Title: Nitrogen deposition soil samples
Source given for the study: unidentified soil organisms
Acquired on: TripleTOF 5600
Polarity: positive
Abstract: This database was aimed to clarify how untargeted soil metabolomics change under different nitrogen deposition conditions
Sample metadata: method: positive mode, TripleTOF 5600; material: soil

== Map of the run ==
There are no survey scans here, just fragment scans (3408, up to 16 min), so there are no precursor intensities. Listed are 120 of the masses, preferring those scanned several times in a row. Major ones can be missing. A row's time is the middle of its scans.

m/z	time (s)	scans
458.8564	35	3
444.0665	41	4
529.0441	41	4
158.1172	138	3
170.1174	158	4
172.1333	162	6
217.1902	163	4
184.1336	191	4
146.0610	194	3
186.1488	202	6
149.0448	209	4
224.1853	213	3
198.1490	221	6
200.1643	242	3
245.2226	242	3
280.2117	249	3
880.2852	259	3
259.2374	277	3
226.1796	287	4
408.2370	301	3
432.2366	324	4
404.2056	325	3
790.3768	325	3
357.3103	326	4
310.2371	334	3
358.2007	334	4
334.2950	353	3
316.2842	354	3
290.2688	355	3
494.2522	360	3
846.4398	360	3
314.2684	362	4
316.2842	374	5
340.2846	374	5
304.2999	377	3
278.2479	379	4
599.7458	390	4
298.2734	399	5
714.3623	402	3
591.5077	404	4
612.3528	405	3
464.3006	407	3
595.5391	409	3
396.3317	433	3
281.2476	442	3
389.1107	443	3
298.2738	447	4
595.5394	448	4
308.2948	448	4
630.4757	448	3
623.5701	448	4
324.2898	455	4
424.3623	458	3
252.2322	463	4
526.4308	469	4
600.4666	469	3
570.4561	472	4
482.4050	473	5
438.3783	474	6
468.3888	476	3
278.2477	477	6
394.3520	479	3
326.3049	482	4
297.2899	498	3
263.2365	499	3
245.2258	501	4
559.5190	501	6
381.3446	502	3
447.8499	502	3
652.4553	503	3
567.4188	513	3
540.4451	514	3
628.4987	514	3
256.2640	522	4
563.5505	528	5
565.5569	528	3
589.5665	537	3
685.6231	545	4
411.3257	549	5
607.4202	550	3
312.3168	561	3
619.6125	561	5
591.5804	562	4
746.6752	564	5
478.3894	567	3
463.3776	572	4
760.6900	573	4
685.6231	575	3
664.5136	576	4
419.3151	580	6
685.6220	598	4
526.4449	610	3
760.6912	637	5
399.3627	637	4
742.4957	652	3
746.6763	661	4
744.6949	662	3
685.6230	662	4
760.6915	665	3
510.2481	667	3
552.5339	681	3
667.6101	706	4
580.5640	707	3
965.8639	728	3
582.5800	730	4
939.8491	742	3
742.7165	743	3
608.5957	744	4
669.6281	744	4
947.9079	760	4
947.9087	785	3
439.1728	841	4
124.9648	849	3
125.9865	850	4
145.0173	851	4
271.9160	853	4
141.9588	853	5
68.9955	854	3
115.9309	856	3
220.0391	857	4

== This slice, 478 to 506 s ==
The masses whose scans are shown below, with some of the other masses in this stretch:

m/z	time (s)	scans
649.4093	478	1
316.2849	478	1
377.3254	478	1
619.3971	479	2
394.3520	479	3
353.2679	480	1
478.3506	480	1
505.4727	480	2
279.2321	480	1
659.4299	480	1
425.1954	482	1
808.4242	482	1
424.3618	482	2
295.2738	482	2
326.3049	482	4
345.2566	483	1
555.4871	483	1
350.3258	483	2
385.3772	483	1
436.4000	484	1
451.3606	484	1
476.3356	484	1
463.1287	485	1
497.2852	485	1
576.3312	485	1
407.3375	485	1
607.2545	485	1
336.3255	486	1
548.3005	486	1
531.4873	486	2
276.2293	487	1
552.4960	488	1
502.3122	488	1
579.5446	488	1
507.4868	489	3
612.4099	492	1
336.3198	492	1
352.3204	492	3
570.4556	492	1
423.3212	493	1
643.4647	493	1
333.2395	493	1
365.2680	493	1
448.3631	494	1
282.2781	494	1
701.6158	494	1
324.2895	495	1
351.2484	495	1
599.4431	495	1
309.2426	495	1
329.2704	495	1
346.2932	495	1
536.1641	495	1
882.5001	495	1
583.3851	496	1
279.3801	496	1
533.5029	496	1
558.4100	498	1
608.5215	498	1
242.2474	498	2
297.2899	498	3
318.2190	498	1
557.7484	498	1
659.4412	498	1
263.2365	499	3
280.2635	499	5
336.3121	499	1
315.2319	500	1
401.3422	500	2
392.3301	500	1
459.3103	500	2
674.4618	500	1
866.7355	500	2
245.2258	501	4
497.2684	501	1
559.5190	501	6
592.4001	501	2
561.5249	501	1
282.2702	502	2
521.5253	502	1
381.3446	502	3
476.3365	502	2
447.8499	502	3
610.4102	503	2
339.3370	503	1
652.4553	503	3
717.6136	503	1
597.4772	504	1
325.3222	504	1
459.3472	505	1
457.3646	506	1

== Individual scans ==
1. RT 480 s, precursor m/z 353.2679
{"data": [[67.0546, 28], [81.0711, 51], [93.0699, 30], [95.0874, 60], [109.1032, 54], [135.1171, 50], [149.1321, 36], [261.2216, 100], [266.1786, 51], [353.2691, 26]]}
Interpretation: A weak lead: MG 18:3, C21H36O4, [M+H]+. (p = 0.55).
Fragment ions: 67.0546: C5H7+; 81.0711: C6H9+; 93.0699: C7H9+; 135.1171: C10H15+; 149.1321: C11H17+; 261.2216: C18H29O+ (loss of C3H8O3); 353.2691: C21H37O4+ precursor

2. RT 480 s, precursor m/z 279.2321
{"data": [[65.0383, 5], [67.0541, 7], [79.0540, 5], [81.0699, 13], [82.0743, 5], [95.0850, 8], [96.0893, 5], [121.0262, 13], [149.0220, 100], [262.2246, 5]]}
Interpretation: Ion formula C18H31O2+; adduct and structure open. Some main peaks are unassigned, so the spectrum may be mixed.

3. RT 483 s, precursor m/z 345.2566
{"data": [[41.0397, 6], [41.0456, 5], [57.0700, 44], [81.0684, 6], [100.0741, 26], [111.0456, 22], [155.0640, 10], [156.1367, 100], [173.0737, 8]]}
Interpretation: Small ions: 57.0700 C4H9+, 41.0397 C3H5+.

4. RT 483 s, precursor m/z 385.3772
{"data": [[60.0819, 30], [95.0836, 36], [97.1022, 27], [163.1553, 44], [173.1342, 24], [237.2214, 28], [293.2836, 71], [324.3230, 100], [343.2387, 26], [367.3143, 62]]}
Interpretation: Small ions: 163.1553 C6H19N4O+, 97.1022 C7H13+, 60.0819 C3H10N+.

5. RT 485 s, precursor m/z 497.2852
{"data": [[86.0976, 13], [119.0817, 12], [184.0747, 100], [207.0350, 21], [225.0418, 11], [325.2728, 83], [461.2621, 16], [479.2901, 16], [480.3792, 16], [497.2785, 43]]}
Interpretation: Small ions: 86.0976 C5H12N+.

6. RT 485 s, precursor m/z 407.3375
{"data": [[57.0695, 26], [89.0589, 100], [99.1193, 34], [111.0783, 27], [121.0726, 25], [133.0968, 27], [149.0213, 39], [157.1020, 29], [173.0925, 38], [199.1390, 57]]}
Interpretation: Small ions: 157.1020 C12H13+, 133.0968 C5H13N2O2+, 89.0589 C4H9O2+, 57.0695 C4H9+.

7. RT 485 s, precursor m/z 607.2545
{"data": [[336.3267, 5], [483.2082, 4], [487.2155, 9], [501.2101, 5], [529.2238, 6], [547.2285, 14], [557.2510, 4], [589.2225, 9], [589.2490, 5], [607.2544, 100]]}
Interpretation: Ion formula probably C35H35N4O6+. (p = 0.74).
Fragment ions: 483.2082: C33H27N2O2+; 529.2238: C33H29N4O3+ (loss of C2H6O3); 589.2225: C35H31N3O6+•; 589.2490: C35H33N4O5+ (loss of H2O); 607.2544: C35H35N4O6+ precursor

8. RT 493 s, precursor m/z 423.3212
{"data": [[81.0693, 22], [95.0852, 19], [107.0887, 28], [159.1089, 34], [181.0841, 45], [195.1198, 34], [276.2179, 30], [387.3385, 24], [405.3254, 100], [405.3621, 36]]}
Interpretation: Small ions: 95.0852 C7H11+, 81.0693 C6H9+.

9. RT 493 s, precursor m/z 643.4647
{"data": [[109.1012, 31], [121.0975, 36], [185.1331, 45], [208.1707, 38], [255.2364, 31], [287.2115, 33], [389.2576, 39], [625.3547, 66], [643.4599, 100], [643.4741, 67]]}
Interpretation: Small ions: 109.1012 C8H13+.

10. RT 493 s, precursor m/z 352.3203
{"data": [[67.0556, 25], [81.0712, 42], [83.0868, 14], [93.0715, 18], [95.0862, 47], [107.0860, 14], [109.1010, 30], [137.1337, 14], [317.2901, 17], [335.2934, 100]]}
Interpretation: A weak lead: FA 22:3, C22H38O2, [M+NH4]+. (p = 0.53).
Fragment ions: 95.0862: C7H11+; 107.0860: C8H11+; 109.1010: C8H13+; 137.1337: C10H17+; 335.2934: C22H39O2+ (loss of NH3)

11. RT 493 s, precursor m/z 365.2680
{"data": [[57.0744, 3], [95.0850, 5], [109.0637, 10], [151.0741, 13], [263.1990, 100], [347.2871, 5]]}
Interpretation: Small ions: 95.0850 C7H11+.

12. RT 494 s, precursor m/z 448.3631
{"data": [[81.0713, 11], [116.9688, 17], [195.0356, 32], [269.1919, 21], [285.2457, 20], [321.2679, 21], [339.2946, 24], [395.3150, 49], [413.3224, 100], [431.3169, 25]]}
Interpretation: Not annotated.

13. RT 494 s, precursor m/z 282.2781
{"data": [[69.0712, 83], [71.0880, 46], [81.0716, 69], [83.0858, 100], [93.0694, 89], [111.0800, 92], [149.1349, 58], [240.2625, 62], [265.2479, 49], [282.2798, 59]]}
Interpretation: A weak lead: FA 18:1 amide, C18H35NO, [M+H]+.

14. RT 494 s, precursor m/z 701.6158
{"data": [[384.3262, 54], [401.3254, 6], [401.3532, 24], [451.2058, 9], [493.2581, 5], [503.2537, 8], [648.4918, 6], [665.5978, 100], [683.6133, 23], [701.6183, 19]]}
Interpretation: Tentatively CCCCCCC(O)CCCCCCCCCCC(=O)NCc1cccc(CNC(=O)CCCCCCCCCCC(O)CCCCCC)c1 or a related isomer (C44H80N2O4, [M+H]+). (p = 0.52). Class: Fatty Acyls.
Fragment ions: 384.3262: C26H42NO+; 401.3532: C26H45N2O+; 665.5978: C44H77N2O2+ (loss of 2 H2O); 683.6133: C44H79N2O3+ (loss of H2O); 701.6183: C44H81N2O4+ precursor

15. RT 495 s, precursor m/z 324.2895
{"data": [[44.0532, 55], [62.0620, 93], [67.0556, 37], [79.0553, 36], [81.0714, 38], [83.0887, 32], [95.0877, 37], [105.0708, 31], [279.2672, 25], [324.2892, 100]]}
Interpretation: Ion formula C20H38NO2+; adduct and structure open. Some main peaks are unassigned, so the spectrum may be mixed.

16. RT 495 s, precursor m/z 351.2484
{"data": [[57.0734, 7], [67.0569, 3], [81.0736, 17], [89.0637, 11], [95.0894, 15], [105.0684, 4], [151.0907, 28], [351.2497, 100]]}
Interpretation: Ion formula C19H36NaO4+; adduct and structure open. Another ion of the same compound would help confirm this.

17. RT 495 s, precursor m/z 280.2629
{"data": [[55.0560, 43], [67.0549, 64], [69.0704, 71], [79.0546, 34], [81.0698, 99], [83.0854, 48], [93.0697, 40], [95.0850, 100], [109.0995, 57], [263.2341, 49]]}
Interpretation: Ion formula C18H34NO+; adduct and structure open. (p = 1.00). Class: Fatty Acyls.
Fragment ions: 67.0549: C5H7+; 69.0704: C5H9+; 79.0546: C6H7+; 81.0698: C6H9+; 83.0854: C6H11+; 93.0697: C7H9+; 95.0850: C7H11+

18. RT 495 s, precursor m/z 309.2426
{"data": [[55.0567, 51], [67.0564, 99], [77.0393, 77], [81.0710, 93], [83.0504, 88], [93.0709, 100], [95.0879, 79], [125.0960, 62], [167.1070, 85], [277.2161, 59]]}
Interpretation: Ion formula C19H33O3+; adduct and structure open.

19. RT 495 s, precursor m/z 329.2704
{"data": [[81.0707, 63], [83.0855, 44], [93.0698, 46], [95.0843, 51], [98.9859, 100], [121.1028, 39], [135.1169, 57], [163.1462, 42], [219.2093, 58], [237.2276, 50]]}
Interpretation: Ion formula C19H37O4+; adduct and structure open. This scan alone may not settle the call.

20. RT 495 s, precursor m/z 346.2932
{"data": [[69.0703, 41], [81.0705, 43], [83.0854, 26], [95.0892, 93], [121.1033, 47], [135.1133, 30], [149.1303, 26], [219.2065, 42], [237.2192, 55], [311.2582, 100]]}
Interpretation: Ion formula probably C19H40NO4+. Another ion of the same compound would help confirm this.

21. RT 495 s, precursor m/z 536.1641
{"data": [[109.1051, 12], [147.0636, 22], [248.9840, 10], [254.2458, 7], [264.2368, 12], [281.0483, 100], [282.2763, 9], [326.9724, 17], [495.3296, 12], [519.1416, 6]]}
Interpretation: Likely siloxane background ion. This scan alone may not settle the call. (p = 0.93)

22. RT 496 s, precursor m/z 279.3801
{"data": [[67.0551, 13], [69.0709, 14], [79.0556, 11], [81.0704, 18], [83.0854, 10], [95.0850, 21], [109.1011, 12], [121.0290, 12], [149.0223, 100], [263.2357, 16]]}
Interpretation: Small ions: 69.0709 C5H9+, 67.0551 C5H7+.

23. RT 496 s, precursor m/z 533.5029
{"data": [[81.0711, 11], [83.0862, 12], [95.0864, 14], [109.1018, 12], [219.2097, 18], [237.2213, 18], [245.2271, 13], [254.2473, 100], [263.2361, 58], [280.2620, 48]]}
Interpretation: Candidate ion formulas, none certain: C34H65N2O2+ 0.67. If C34H65N2O2+: assigned ions: 280.2620 C18H34NO+, 263.2361 C18H31O+, 254.2473 C16H32NO+, 245.2271 C18H29+, 237.2213 C16H29O+, 219.2097 C16H27+, 109.1018 C8H13+, 95.0864 C7H11+, 83.0862 C6H11+, 81.0711 C6H9+.

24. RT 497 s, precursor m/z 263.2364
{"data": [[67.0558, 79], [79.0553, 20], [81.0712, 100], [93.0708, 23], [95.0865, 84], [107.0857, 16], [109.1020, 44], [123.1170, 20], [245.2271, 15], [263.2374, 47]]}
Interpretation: Ion formula C18H31O+; adduct and structure open. (p = 1.00). Class: Fatty Acyls.
Fragment ions: 79.0553: C6H7+; 93.0708: C7H9+; 95.0865: C7H11+; 107.0857: C8H11+; 109.1020: C8H13+; 123.1170: C9H15+; 245.2271: C18H29+ (loss of H2O); 263.2374: C18H31O+ precursor

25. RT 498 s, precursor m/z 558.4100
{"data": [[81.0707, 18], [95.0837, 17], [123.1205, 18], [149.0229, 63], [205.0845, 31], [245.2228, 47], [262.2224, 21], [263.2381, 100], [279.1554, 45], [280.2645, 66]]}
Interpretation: Small ions: 81.0707 C6H9+.

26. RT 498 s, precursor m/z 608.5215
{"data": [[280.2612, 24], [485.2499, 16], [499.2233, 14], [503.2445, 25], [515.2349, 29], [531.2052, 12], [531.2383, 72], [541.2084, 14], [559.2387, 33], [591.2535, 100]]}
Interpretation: Ion formula probably C37H70NO5+. This scan alone may not settle the call. Some main peaks are unassigned, so the spectrum may be mixed.

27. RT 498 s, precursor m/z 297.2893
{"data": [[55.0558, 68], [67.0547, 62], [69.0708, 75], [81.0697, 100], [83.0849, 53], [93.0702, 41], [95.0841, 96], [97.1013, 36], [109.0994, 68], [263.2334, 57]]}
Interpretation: Ion formula C18H37N2O+; adduct and structure open. Another ion of the same compound would help confirm this.

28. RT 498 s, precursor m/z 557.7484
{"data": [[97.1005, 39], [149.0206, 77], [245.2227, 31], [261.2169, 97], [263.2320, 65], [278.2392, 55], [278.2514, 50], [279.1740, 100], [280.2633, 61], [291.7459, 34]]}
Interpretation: Small ions: 97.1005 C7H13+.

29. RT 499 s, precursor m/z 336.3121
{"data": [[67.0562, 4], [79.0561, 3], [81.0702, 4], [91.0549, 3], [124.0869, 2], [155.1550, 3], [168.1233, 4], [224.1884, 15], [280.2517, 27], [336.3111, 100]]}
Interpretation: Tentatively 2-N,2-N,4-N,4-N-tetrabutyl-1,3,5-triazine-2,4-diamine, CCCCN(CCCC)c1ncnc(N(CCCC)CCCC)n1 (C19H37N5, [M+H]+). (p = 0.55).
Candidates for C19H37N5 [M+H]+, with the chance of each: 2-N,2-N,4-N,4-N-tetrabutyl-1,3,5-triazine-2,4-diamine, CCCCN(CCCC)c1ncnc(N(CCCC)CCCC)n1 55%; CC(C)CN(CC(C)C)c1ncnc(N(CC(C)C)CC(C)C)n1 (in silico) 3%; other 42%
Fragment ions: 81.0702: C6H9+; 91.0549: C7H7+; 124.0869: C6H10N3+; 155.1550: C9H19N2+; 224.1884: C11H22N5+; 280.2517: C15H30N5+ (loss of C4H8); 336.3111: C19H38N5+ precursor

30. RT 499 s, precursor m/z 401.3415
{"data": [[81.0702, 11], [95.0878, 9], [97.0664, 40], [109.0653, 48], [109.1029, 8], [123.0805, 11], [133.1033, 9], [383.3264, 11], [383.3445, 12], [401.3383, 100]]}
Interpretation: Small ions: 109.0653 C7H9O+, 81.0702 C6H9+.

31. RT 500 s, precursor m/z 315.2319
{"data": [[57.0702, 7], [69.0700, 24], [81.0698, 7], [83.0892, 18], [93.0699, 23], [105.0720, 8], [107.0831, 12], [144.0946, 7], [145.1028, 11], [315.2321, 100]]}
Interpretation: Ion formula C21H31O2+; adduct and structure open.

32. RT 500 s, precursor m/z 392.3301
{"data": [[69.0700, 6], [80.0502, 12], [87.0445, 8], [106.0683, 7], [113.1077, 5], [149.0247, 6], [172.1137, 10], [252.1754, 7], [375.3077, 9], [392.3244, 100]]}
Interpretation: Small ions: 113.1077 C6H13N2+, 87.0445 C4H7O2+, 80.0502 C5H6N+, 69.0700 C5H9+.

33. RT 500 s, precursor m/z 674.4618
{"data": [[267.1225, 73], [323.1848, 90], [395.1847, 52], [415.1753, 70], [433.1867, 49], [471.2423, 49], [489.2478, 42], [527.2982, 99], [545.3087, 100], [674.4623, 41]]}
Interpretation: Tentatively CC(C)(C)c1cc(CCC(=O)OCC(CO)(CO)COC(=O)CCc2cc(C(C)(C)C)c(O)c(C(C)(C)C)c2)cc(C(C)(C)C)c1O (C39H60O8, [M+NH4]+). (p = 0.69). Class: Benzene and substituted derivatives.
Candidates for C39H60O8 [M+NH4]+, with the chance of each: CC(C)(C)c1cc(CCC(=O)OCC(CO)(CO)COC(=O)CCc2cc(C(C)(C)C)c(O)c(C(C)(C)C)c2)cc(C(C)(C)C)c1O 69%; other 31%
Fragment ions: 267.1225: C14H19O5+; 323.1848: C18H27O5+; 433.1867: C23H29O8+; 489.2478: C27H37O8+; 545.3087: C31H45O8+; 674.4623: C39H64NO8+ precursor

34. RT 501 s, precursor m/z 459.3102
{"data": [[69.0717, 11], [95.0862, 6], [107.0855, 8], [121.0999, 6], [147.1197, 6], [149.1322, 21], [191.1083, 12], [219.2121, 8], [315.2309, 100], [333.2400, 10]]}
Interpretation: Tentatively Chaxine B, CC(C)C(C)C=CC(C)C1CCC2C(=CC(=O)OC3(C)CCC(O)CC3=O)C(=O)CCC21C or a related isomer (C28H42O5, [M+H]+). (p = 0.50). Class: Prenol lipids.
Candidates for C28H42O5 [M+H]+, with the chance of each: Chaxine B, CC(C)C(C)C=CC(C)C1CCC2C(=CC(=O)OC3(C)CCC(O)CC3=O)C(=O)CCC21C 41%; CC(C)C(C)C=CC(C)C1CCC2C(=CC(=O)OC3CCC(C)(O)C(=O)C3)C(=O)CCC21C 16%; other 43%
Fragment ions: 95.0862: C7H11+; 107.0855: C8H11+; 149.1322: C11H17+; 219.2121: C16H27+; 315.2309: C21H31O2+

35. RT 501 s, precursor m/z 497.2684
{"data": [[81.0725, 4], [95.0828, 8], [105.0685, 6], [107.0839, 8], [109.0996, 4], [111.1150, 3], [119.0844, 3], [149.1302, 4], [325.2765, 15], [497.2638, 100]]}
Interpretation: Elutes with scan 34, and the two masses fit one molecule, C28H42O5, as [M+H]+ there and [M+K]+ here. Going by this scan only: Unassigned.

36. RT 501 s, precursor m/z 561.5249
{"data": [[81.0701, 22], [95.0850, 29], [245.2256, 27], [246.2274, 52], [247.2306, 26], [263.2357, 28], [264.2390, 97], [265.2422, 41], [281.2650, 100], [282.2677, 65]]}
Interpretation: Possibly a dimer of the ion at 281.2650. Small ions: 95.0850 C7H11+, 81.0701 C6H9+.

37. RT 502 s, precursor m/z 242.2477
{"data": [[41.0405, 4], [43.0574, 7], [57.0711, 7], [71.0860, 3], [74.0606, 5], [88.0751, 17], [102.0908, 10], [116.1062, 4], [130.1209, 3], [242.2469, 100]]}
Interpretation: Tentatively Pentadecanamide, CCCCCCCCCCCCCCC(N)=O or a related isomer (C15H31NO, [M+H]+). (p = 0.52). Class: Fatty Acyls.
Candidates for C15H31NO [M+H]+, with the chance of each: Pentadecanamide, CCCCCCCCCCCCCCC(N)=O 29%; other 71%
Fragment ions: 71.0860: C5H11+; 74.0606: C3H8NO+; 88.0751: C4H10NO+; 102.0908: C5H12NO+; 116.1062: C6H14NO+; 242.2469: C15H32NO+ precursor

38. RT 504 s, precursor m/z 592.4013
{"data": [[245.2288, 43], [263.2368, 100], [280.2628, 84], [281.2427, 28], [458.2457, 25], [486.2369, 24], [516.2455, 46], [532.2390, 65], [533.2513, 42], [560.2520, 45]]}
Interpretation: Unknown.

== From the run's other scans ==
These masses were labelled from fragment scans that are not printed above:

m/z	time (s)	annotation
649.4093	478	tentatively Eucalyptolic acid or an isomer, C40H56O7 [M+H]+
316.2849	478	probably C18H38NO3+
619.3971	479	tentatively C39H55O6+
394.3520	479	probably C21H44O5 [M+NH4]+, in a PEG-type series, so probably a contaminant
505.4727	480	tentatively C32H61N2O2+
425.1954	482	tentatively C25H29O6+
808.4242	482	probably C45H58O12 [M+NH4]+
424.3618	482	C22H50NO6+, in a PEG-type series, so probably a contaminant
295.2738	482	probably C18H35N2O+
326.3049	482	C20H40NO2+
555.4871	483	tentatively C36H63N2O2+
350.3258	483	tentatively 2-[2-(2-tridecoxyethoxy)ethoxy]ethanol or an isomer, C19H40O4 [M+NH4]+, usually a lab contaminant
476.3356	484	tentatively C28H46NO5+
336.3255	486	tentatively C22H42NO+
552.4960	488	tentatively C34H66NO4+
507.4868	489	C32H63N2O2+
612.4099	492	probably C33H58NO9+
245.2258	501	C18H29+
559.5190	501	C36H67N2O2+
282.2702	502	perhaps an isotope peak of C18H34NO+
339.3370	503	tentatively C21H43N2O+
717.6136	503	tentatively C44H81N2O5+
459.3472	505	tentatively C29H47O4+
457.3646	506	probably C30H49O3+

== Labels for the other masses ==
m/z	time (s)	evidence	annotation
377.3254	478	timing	probably [M+H]+ of the molecule that gives 394.3520 (C21H44O5), in a PEG-type series, so probably a contaminant
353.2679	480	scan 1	tentatively MG 18:3, C21H36O4 [M+H]+
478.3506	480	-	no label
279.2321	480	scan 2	probably C18H31O2+ (the spectrum may be mixed)
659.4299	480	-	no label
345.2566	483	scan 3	no label
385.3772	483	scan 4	no label
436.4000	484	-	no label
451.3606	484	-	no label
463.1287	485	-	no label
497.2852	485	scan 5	no label
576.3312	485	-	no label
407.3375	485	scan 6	no label
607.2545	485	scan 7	tentatively C35H35N4O6+
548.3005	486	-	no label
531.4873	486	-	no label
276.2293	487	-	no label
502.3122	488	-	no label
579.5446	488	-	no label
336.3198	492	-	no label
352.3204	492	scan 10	tentatively FA 22:3, C22H38O2 [M+NH4]+
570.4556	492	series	likely a PEG-type polymer or detergent, one of a series with steps of C2H4O
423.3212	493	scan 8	no label
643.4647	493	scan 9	no label
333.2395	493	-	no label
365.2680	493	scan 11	no label
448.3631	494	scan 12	no label
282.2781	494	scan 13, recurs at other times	tentatively FA 18:1 amide, C18H35NO [M+H]+, usually a lab contaminant (perhaps background, or a peak's tail)
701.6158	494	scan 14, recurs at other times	tentatively CCCCCCC(O)CCCCCCCCCCC(=O)NCc1cccc(CNC(=O)CCCCCCCCCCC(O)CCCCCC)c1 or an isomer, C44H80N2O4 [M+H]+, usually a lab contaminant (perhaps background, or a peak's tail)
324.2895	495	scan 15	probably C20H38NO2+ (the spectrum may be mixed)
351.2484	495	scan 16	probably C19H36NaO4+
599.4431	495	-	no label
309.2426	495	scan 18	probably C19H33O3+
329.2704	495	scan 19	probably C19H37O4+
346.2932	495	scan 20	tentatively C19H40NO4+
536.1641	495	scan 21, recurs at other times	probably a siloxane background ion (perhaps background, or a peak's tail)
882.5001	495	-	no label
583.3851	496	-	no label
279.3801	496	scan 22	no label
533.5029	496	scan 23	no label
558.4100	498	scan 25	no label
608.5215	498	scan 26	tentatively C37H70NO5+ (the spectrum may be mixed)
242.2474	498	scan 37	tentatively Pentadecanamide or an isomer, C15H31NO [M+H]+
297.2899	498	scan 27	probably C18H37N2O+
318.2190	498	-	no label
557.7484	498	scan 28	no label
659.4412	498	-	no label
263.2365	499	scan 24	C18H31O+
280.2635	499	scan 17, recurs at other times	C18H34NO+ (perhaps background, or a peak's tail)
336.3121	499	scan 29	tentatively 2-N,2-N,4-N,4-N-tetrabutyl-1,3,5-triazine-2,4-diamine, C19H37N5 [M+H]+, usually a lab contaminant
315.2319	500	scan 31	probably C21H31O2+
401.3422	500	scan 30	no label
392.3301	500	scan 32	no label
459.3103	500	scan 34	tentatively Chaxine B or an isomer, C28H42O5 [M+H]+
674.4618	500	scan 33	tentatively CC(C)(C)c1cc(CCC(=O)OCC(CO)(CO)COC(=O)CCc2cc(C(C)(C)C)c(O)c(C(C)(C)C)c2)cc(C(C)(C)C)c1O, C39H60O8 [M+NH4]+, usually a lab contaminant
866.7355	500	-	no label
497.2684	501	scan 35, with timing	probably [M+K]+ of the molecule that gives 459.3103 (tentatively Chaxine B or an isomer)
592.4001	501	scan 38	no label
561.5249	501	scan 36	no label
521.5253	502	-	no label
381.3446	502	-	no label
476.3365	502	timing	probably [M+NH4]+ of the molecule that gives 459.3103 (tentatively Chaxine B or an isomer)
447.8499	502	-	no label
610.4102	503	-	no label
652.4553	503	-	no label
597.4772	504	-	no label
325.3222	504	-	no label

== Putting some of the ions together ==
- At 479 s, 2 masses probably come from one molecule, C21H44O5, in a PEG-type series, so probably a contaminant: 394.3520 [M+NH4]+ and 377.3254 [M+H]+.
- At 500 s, 3 masses probably come from one molecule, tentatively Chaxine B or an isomer (C28H42O5): 459.3103 [M+H]+, 476.3365 [M+NH4]+ and 497.2684 [M+K]+.